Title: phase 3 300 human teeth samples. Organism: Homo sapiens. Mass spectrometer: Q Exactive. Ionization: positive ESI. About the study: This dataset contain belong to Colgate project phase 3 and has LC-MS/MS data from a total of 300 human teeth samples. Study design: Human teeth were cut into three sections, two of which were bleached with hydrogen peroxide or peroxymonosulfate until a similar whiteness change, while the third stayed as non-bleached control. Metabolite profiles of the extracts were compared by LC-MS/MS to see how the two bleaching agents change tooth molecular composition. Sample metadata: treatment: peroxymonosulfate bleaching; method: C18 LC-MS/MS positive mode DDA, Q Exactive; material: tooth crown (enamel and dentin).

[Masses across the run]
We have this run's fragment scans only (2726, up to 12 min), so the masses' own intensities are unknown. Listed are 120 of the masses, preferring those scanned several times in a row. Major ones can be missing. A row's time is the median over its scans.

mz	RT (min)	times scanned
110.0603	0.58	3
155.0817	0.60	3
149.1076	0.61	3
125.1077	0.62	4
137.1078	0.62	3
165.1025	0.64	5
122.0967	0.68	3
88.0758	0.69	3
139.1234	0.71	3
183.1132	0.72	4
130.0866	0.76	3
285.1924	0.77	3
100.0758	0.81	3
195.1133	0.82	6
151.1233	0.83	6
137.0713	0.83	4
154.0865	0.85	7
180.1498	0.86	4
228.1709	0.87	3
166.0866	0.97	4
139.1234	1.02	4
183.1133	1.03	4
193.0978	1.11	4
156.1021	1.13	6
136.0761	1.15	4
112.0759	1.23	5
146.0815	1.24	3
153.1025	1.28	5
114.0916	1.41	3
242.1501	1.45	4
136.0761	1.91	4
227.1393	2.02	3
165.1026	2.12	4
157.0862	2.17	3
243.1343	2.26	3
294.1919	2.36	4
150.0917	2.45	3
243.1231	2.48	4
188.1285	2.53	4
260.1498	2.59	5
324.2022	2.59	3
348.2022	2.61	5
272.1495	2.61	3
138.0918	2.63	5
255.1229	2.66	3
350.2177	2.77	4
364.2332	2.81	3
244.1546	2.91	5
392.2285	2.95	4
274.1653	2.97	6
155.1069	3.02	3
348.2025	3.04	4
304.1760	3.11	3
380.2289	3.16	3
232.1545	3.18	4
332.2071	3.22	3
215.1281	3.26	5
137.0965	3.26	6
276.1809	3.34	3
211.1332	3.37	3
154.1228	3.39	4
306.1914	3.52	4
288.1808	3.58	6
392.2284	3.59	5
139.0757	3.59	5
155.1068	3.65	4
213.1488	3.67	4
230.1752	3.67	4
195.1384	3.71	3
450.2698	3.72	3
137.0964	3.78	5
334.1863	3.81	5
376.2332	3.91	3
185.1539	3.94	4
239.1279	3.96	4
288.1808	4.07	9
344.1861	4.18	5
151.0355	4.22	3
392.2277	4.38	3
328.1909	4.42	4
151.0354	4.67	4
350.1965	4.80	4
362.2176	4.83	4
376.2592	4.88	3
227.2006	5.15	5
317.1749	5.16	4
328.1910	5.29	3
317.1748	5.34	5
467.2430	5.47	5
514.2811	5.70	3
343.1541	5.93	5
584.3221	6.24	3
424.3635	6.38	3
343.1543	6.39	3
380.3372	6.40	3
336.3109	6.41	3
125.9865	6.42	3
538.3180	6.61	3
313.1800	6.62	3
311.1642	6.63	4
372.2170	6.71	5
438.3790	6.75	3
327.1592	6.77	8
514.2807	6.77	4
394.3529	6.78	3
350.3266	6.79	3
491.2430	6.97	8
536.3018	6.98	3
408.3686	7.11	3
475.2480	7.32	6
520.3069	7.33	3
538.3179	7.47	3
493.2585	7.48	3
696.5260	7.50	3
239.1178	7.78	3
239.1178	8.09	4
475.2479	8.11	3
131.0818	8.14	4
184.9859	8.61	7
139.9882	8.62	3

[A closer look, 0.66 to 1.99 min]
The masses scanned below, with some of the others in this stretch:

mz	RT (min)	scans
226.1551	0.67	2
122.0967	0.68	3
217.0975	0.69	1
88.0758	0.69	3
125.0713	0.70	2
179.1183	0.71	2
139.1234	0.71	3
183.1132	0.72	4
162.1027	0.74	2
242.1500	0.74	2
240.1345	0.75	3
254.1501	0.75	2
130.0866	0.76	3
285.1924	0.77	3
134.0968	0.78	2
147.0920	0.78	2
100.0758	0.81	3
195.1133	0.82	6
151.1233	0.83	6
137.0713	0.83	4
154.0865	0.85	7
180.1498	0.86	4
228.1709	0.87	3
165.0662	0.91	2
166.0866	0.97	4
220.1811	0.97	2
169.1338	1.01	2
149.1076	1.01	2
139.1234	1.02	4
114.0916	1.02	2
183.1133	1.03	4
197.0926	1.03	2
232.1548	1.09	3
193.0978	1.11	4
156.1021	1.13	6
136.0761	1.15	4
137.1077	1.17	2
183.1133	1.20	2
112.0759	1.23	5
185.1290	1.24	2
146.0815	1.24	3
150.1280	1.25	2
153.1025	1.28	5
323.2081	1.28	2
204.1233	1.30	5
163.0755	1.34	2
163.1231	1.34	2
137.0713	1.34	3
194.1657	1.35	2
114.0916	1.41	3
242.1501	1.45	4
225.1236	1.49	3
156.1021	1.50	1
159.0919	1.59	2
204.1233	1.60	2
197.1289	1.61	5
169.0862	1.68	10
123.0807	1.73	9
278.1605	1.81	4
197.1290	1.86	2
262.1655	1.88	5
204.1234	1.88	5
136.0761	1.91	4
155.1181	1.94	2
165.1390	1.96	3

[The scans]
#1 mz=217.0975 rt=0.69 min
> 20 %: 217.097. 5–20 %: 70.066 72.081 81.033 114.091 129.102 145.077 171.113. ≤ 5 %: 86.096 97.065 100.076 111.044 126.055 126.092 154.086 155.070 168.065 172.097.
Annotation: Best ion formula, uncertain: C12H13N2O2+.

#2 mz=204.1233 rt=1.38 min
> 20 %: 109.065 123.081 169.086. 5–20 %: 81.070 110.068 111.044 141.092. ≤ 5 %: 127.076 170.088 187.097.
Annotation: The ion is C9H18NO4+. (p = 1.00). Likely class: Lactones.
Assigned peaks: 81.070 = C6H9+; 109.065 = C7H9O+; 111.044 = C6H7O2+; 127.076 = C7H11O2+ loss of C2H7NO2; 141.092 = C8H13O2+ loss of CH5NO2; 169.086 = C9H13O3+ loss of H2O + NH3

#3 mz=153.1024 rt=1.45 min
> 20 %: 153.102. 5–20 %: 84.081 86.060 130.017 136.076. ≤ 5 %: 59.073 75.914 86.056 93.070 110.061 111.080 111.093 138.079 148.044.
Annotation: The ion is C8H13N2O+. (p = 0.99).
Assigned peaks: 84.081 = C5H10N+ loss of C3H3NO; 86.060 = C4H8NO+ loss of C4H5N; 93.070 = C7H9+ loss of CH4N2O; 110.061 = C6H8NO+ loss of C2H5N; 111.080 = C7H11O+ loss of CH2N2; 111.093 = C6H11N2+ loss of C2H2O; 136.076 = C8H10NO+ loss of NH3; 138.079 = C7H10N2O+•; 153.102 = C8H13N2O+ (precursor)
Candidates for C8H9NO [M+NH4]+, with the chance of each: 4'-Aminoacetophenone, CC(=O)c1ccc(N)cc1, p=0.13; not listed, p=0.87

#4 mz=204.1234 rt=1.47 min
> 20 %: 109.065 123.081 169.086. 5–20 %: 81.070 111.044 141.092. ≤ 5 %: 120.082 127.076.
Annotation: The ion is C9H18NO4+. (p = 1.00). Likely class: Lactones.
Assigned peaks: 81.070 = C6H9+; 109.065 = C7H9O+; 111.044 = C6H7O2+; 127.076 = C7H11O2+ loss of C2H7NO2; 141.092 = C8H13O2+ loss of CH5NO2; 169.086 = C9H13O3+ loss of H2O + NH3

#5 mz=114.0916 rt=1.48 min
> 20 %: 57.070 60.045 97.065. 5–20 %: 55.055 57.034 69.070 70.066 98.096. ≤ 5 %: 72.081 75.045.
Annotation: The ion is C6H12NO+. (p = 1.00).
Assigned peaks: 55.055 = C4H7+ loss of C2H5NO; 57.034 = C3H5O+ loss of C3H7N; 57.070 = C4H9+ loss of C2H3NO; 60.045 = C2H6NO+ loss of C4H6; 69.070 = C5H9+ loss of CH3NO; 70.066 = C4H8N+ loss of C2H4O; 72.081 = C4H10N+ loss of C2H2O; 97.065 = C6H9O+ loss of NH3

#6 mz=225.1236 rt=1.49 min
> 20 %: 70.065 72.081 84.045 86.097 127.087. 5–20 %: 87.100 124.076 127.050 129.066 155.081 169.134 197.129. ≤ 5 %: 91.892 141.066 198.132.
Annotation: The ion is C11H17N2O3+. (p = 0.99). Likely class: Carboxylic acids and derivatives.
Assigned peaks: 70.065 = C4H8N+; 72.081 = C4H10N+; 84.045 = C4H6NO+; 86.097 = C5H12N+; 124.076 = C7H10NO+; 127.050 = C5H7N2O2+ loss of C6H10O; 127.087 = C6H11N2O+ loss of C5H6O2; 129.066 = C5H9N2O2+ loss of C6H8O; 141.066 = C6H9N2O2+ loss of C5H8O; 155.081 = C7H11N2O2+ loss of C4H6O; 169.134 = C9H17N2O+ loss of C2O2; 197.129 = C10H17N2O2+ loss of CO

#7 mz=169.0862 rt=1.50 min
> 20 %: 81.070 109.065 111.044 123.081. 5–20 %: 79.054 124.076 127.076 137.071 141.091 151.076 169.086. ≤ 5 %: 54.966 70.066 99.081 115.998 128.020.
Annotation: The ion is C9H13O3+. (p = 1.00).
Assigned peaks: 79.054 = C6H7+ loss of C3H6O3; 81.070 = C6H9+ loss of C3H4O3; 109.065 = C7H9O+ loss of C2H4O2; 111.044 = C6H7O2+ loss of C3H6O; 127.076 = C7H11O2+ loss of C2H2O; 141.091 = C8H13O2+ loss of CO; 151.076 = C9H11O2+ loss of H2O; 169.086 = C9H13O3+ (precursor)

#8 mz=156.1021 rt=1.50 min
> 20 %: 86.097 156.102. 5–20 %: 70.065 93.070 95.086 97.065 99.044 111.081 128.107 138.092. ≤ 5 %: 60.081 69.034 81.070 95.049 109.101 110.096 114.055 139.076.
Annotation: The ion is C8H14NO2+. (p = 1.00).
Assigned peaks: 60.081 = C3H10N+ loss of C5H4O2; 69.034 = C4H5O+ loss of C4H9NO; 70.065 = C4H8N+ loss of C4H6O2; 86.097 = C5H12N+ loss of C3H2O2; 93.070 = C7H9+ loss of CH5NO2; 95.049 = C6H7O+ loss of C2H7NO; 95.086 = C7H11+ loss of CH3NO2; 97.065 = C6H9O+ loss of C2H5NO; 99.044 = C5H7O2+ loss of C3H7N; 110.096 = C7H12N+ loss of CH2O2; 111.081 = C7H11O+ loss of CH3NO; 128.107 = C7H14NO+ loss of CO; 138.092 = C8H12NO+ loss of H2O; 156.102 = C8H14NO2+ (precursor)

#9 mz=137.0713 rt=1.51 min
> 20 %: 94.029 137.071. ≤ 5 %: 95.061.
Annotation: The ion is C7H9N2O+. (p = 0.98).
Assigned peaks: 94.029 = C5H4NO+ loss of C2H5N; 137.071 = C7H9N2O+ (precursor)

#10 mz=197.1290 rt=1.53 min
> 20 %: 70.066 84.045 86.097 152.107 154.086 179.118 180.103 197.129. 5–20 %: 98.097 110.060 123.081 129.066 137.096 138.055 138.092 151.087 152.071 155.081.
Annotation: The ion is C10H17N2O2+. (p = 0.99).
Assigned peaks: 70.066 = C4H8N+; 84.045 = C4H6NO+; 86.097 = C5H12N+; 98.097 = C6H12N+ loss of C4H5NO2; 110.060 = C6H8NO+ loss of C4H9NO; 129.066 = C5H9N2O2+ loss of C5H8; 137.096 = C9H13O+ loss of CH4N2O; 138.055 = C7H8NO2+ loss of C3H9N; 138.092 = C8H12NO+ loss of C2H5NO; 151.087 = C8H11N2O+ loss of C2H6O; 152.071 = C8H10NO2+ loss of C2H7N; 152.107 = C9H14NO+ loss of CH3NO; 154.086 = C8H12NO2+ loss of C2H5N; 155.081 = C7H11N2O2+ loss of C3H6; 179.118 = C10H15N2O+ loss of H2O; 180.103 = C10H14NO2+ loss of NH3; 197.129 = C10H17N2O2+ (precursor)

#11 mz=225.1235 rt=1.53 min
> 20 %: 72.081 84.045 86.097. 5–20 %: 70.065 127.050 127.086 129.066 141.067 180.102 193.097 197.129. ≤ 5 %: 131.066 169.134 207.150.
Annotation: Ion C11H17N2O3+, likely [M+H]+ of C11H16N2O3; structure open. (p = 0.77). Likely class: Carboxylic acids and derivatives.
Assigned peaks: 70.065 = C4H8N+; 72.081 = C4H10N+; 84.045 = C4H6NO+; 86.097 = C5H12N+; 127.050 = C5H7N2O2+ loss of C6H10O; 127.086 = C6H11N2O+ loss of C5H6O2; 129.066 = C5H9N2O2+ loss of C6H8O; 141.067 = C6H9N2O2+ loss of C5H8O; 180.102 = C10H14NO2+ loss of CH3NO; 193.097 = C10H13N2O2+ loss of CH4O; 197.129 = C10H17N2O2+ loss of CO

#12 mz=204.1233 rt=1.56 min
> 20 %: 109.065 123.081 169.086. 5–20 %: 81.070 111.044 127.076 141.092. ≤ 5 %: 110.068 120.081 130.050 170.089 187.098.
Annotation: The ion is C9H18NO4+. (p = 1.00). Likely class: Lactones.
Assigned peaks: 81.070 = C6H9+; 109.065 = C7H9O+; 111.044 = C6H7O2+; 127.076 = C7H11O2+ loss of C2H7NO2; 141.092 = C8H13O2+ loss of CH5NO2; 169.086 = C9H13O3+ loss of H2O + NH3

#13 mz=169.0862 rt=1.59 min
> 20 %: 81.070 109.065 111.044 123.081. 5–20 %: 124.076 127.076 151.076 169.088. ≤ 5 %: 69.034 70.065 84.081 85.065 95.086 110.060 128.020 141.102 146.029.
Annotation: The ion is C9H13O3+. (p = 1.00).
Assigned peaks: 81.070 = C6H9+ loss of C3H4O3; 109.065 = C7H9O+ loss of C2H4O2; 111.044 = C6H7O2+ loss of C3H6O; 127.076 = C7H11O2+ loss of C2H2O; 151.076 = C9H11O2+ loss of H2O; 169.088 = C9H13O3+ (precursor)

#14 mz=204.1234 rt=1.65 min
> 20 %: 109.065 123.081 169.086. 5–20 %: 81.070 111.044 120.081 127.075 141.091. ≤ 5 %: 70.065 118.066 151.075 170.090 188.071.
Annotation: Ion C9H18NO4+, likely [M+NH4]+ of C9H14O4; structure open. (p = 0.97). Likely class: Lactones.
Assigned peaks: 81.070 = C6H9+; 109.065 = C7H9O+; 111.044 = C6H7O2+; 127.075 = C7H11O2+ loss of C2H7NO2; 141.091 = C8H13O2+ loss of CH5NO2; 169.086 = C9H13O3+ loss of H2O + NH3
Candidates for C9H14O4 [M+NH4]+, with the chance of each: 3-(2,2-dimethyl-5-oxooxolan-3-yl)propanoic acid, CC1(C)OC(=O)CC1CCC(=O)O, p=0.06; 3-hydroxy-5,5-dimethyl-3-(2-oxopropyl)oxolan-2-one, CC(=O)CC1(O)CC(C)(C)OC1=O, p=0.04; not listed, p=0.90

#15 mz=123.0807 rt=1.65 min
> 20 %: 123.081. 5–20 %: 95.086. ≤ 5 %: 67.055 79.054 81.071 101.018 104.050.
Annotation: Ion C8H11O+, likely [M+H]+ of C8H10O; structure open. (p = 0.96).
Assigned peaks: 67.055 = C5H7+ loss of C3H4O; 79.054 = C6H7+ loss of C2H4O; 81.071 = C6H9+ loss of C2H2O; 95.086 = C7H11+ loss of CO

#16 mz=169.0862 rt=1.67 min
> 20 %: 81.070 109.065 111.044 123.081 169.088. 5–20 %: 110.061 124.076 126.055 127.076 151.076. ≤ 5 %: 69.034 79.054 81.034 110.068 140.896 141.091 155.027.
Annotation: The ion is C9H13O3+. (p = 1.00).
Assigned peaks: 69.034 = C4H5O+; 81.070 = C6H9+ loss of C3H4O3; 109.065 = C7H9O+ loss of C2H4O2; 111.044 = C6H7O2+ loss of C3H6O; 127.076 = C7H11O2+ loss of C2H2O; 151.076 = C9H11O2+ loss of H2O; 169.088 = C9H13O3+ (precursor)

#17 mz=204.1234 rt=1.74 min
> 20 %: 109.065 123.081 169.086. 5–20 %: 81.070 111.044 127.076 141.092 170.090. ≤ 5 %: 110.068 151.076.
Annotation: The ion is C9H18NO4+. (p = 1.00). Likely class: Lactones.
Assigned peaks: 81.070 = C6H9+; 109.065 = C7H9O+; 111.044 = C6H7O2+; 127.076 = C7H11O2+ loss of C2H7NO2; 141.092 = C8H13O2+ loss of CH5NO2; 169.086 = C9H13O3+ loss of H2O + NH3

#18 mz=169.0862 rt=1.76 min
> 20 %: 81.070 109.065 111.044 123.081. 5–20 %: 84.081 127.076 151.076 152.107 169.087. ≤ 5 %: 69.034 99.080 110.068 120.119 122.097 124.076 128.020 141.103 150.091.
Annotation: The ion is C9H13O3+. (p = 1.00).
Assigned peaks: 69.034 = C4H5O+; 81.070 = C6H9+ loss of C3H4O3; 99.080 = C6H11O+ loss of C3H2O2; 109.065 = C7H9O+ loss of C2H4O2; 111.044 = C6H7O2+ loss of C3H6O; 127.076 = C7H11O2+ loss of C2H2O; 151.076 = C9H11O2+ loss of H2O; 169.087 = C9H13O3+ (precursor)

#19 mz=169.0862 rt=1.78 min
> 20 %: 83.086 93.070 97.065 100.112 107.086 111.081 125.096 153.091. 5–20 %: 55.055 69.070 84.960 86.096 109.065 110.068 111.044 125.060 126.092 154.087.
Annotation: The ion is C9H13O3+. (p = 0.99).
Assigned peaks: 55.055 = C4H7+; 69.070 = C5H9+; 83.086 = C6H11+ loss of C3H2O3; 93.070 = C7H9+ loss of C2H4O3; 97.065 = C6H9O+ loss of C3H4O2; 107.086 = C8H11+ loss of CH2O3; 109.065 = C7H9O+ loss of C2H4O2; 111.044 = C6H7O2+ loss of C3H6O; 111.081 = C7H11O+ loss of C2H2O2; 125.060 = C7H9O2+ loss of C2H4O; 125.096 = C8H13O+ loss of CO2

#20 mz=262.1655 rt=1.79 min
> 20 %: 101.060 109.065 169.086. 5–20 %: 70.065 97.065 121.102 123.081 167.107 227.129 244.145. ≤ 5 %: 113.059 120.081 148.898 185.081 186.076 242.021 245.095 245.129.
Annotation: Ion C12H24NO5+, likely [M+NH4]+ of C12H20O5; structure open. (p = 0.94).
Assigned peaks: 97.065 = C6H9O+; 101.060 = C5H9O2+; 109.065 = C7H9O+; 113.059 = C6H9O2+; 121.102 = C9H13+; 167.107 = C10H15O2+; 169.086 = C9H13O3+; 185.081 = C9H13O4+

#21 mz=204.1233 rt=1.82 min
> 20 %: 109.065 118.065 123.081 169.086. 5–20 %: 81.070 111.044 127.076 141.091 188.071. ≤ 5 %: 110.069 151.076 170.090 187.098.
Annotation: The ion is C9H18NO4+. (p = 1.00).
Assigned peaks: 81.070 = C6H9+; 109.065 = C7H9O+; 111.044 = C6H7O2+; 127.076 = C7H11O2+ loss of C2H7NO2; 141.091 = C8H13O2+ loss of CH5NO2; 151.076 = C9H11O2+ loss of 2 H2O + NH3; 169.086 = C9H13O3+ loss of H2O + NH3

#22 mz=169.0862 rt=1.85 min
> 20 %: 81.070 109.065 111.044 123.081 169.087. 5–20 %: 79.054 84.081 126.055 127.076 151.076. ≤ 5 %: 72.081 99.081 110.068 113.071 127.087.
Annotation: The ion is C9H13O3+. (p = 1.00).
Assigned peaks: 79.054 = C6H7+ loss of C3H6O3; 81.070 = C6H9+ loss of C3H4O3; 109.065 = C7H9O+ loss of C2H4O2; 111.044 = C6H7O2+ loss of C3H6O; 127.076 = C7H11O2+ loss of C2H2O; 151.076 = C9H11O2+ loss of H2O; 169.087 = C9H13O3+ (precursor)

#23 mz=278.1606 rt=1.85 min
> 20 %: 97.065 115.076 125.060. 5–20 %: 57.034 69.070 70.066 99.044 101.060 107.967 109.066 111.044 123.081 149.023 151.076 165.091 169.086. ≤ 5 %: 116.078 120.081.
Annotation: Ion C12H24NO6+, likely [M+NH4]+ of C12H20O6; structure open. (p = 0.91).
Assigned peaks: 57.034 = C3H5O+; 69.070 = C5H9+; 97.065 = C6H9O+; 99.044 = C5H7O2+; 101.060 = C5H9O2+; 109.066 = C7H9O+; 111.044 = C6H7O2+; 115.076 = C6H11O2+; 125.060 = C7H9O2+; 149.023 = C8H5O3+; 151.076 = C9H11O2+; 165.091 = C10H13O2+; 169.086 = C9H13O3+

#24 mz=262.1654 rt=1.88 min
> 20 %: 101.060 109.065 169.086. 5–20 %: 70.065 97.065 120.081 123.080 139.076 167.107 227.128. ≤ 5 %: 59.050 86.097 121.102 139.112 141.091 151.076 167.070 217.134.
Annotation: Ion C12H24NO5+, likely [M+NH4]+ of C12H20O5; structure open. (p = 0.95).
Assigned peaks: 59.050 = C3H7O+; 97.065 = C6H9O+; 101.060 = C5H9O2+; 109.065 = C7H9O+; 139.076 = C8H11O2+; 141.091 = C8H13O2+; 167.107 = C10H15O2+; 169.086 = C9H13O3+; 227.128 = C12H19O4+ loss of H2O + NH3

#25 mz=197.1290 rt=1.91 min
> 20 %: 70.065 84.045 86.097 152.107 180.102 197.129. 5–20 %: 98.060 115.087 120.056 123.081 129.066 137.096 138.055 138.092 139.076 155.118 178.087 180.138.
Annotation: The ion is C10H17N2O2+. (p = 0.98).
Assigned peaks: 70.065 = C4H8N+; 84.045 = C4H6NO+; 86.097 = C5H12N+; 98.060 = C5H8NO+ loss of C5H9NO; 115.087 = C5H11N2O+ loss of C5H6O; 129.066 = C5H9N2O2+ loss of C5H8; 137.096 = C9H13O+ loss of CH4N2O; 138.055 = C7H8NO2+ loss of C3H9N; 138.092 = C8H12NO+ loss of C2H5NO; 139.076 = C8H11O2+ loss of C2H6N2; 152.107 = C9H14NO+ loss of CH3NO; 155.118 = C8H15N2O+ loss of C2H2O; 180.102 = C10H14NO2+ loss of NH3; 197.129 = C10H17N2O2+ (precursor)

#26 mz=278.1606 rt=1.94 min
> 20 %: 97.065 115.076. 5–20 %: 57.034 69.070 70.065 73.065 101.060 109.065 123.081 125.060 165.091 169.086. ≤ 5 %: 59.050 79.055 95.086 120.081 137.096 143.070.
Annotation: Ion C12H24NO6+, likely [M+NH4]+ of C12H20O6; structure open. (p = 0.92).
Assigned peaks: 57.034 = C3H5O+; 69.070 = C5H9+; 73.065 = C4H9O+; 95.086 = C7H11+; 97.065 = C6H9O+; 101.060 = C5H9O2+; 109.065 = C7H9O+; 115.076 = C6H11O2+; 125.060 = C7H9O2+; 137.096 = C9H13O+; 165.091 = C10H13O2+; 169.086 = C9H13O3+

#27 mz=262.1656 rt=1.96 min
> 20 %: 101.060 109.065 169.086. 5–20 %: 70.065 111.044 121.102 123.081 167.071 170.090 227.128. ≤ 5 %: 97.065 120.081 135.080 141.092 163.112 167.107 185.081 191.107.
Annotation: Ion C12H24NO5+, likely [M+NH4]+ of C12H20O5; structure open. (p = 0.96).
Assigned peaks: 101.060 = C5H9O2+; 109.065 = C7H9O+; 111.044 = C6H7O2+; 121.102 = C9H13+; 135.080 = C9H11O+; 167.071 = C9H11O3+; 169.086 = C9H13O3+; 185.081 = C9H13O4+; 227.128 = C12H19O4+ loss of H2O + NH3

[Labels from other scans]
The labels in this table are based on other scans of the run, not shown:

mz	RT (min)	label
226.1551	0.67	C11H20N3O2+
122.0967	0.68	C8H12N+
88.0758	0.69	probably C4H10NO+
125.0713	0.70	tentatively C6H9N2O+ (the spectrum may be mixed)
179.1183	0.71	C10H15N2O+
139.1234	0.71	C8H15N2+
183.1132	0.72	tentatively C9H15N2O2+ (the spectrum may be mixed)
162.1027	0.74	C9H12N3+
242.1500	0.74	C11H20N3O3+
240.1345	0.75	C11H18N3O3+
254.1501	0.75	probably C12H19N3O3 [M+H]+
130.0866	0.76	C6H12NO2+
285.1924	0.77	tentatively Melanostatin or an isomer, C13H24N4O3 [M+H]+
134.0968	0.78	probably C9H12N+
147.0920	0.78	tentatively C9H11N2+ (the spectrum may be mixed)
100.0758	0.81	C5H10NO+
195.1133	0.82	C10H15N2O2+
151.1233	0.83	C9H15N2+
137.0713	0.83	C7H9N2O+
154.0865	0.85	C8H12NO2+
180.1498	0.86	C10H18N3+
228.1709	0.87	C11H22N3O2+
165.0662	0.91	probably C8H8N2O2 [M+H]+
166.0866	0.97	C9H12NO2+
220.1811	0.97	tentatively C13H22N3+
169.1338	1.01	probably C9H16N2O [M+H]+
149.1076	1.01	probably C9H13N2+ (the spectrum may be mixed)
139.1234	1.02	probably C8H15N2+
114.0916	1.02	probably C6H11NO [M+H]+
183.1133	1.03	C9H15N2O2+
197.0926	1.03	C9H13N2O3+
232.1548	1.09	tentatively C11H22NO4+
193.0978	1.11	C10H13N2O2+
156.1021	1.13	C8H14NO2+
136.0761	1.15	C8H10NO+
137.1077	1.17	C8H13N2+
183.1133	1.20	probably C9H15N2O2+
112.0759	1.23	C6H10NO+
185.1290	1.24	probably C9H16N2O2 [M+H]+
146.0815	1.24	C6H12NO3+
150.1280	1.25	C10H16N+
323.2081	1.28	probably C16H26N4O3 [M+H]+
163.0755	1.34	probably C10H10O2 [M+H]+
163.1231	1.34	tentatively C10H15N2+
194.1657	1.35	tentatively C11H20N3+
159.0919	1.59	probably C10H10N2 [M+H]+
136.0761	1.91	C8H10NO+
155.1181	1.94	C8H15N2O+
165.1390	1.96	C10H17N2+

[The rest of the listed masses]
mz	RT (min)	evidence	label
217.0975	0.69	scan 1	tentatively C12H13N2O2+
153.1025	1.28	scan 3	C8H13N2O+
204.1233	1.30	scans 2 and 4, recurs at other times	C9H18NO4+ (perhaps background, or a peak's tail)
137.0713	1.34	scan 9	C7H9N2O+
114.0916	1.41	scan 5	C6H12NO+
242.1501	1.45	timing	probably [M+NH4]+ of the molecule that gives 225.1236 (C11H16N2O3)
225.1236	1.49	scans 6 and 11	probably C11H16N2O3 [M+H]+
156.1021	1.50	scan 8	C8H14NO2+
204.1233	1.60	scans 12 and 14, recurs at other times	probably C9H14O4 [M+NH4]+ (perhaps background, or a peak's tail)
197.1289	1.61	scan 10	C10H17N2O2+
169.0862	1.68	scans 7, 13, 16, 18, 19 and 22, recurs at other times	C9H13O3+ (perhaps background, or a peak's tail)
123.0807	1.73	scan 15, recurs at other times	probably C8H10O [M+H]+ (perhaps background, or a peak's tail)
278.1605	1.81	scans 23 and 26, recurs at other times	probably C12H20O6 [M+NH4]+ (perhaps background, or a peak's tail)
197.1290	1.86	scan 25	C10H17N2O2+
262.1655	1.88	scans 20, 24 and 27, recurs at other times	probably C12H20O5 [M+NH4]+ (perhaps background, or a peak's tail)
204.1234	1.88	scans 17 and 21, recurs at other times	C9H18NO4+ (perhaps background, or a peak's tail)

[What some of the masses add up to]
- At 1.49 min, 2 masses probably come from one molecule, C11H16N2O3: 225.1236 [M+H]+ and 242.1501 [M+NH4]+.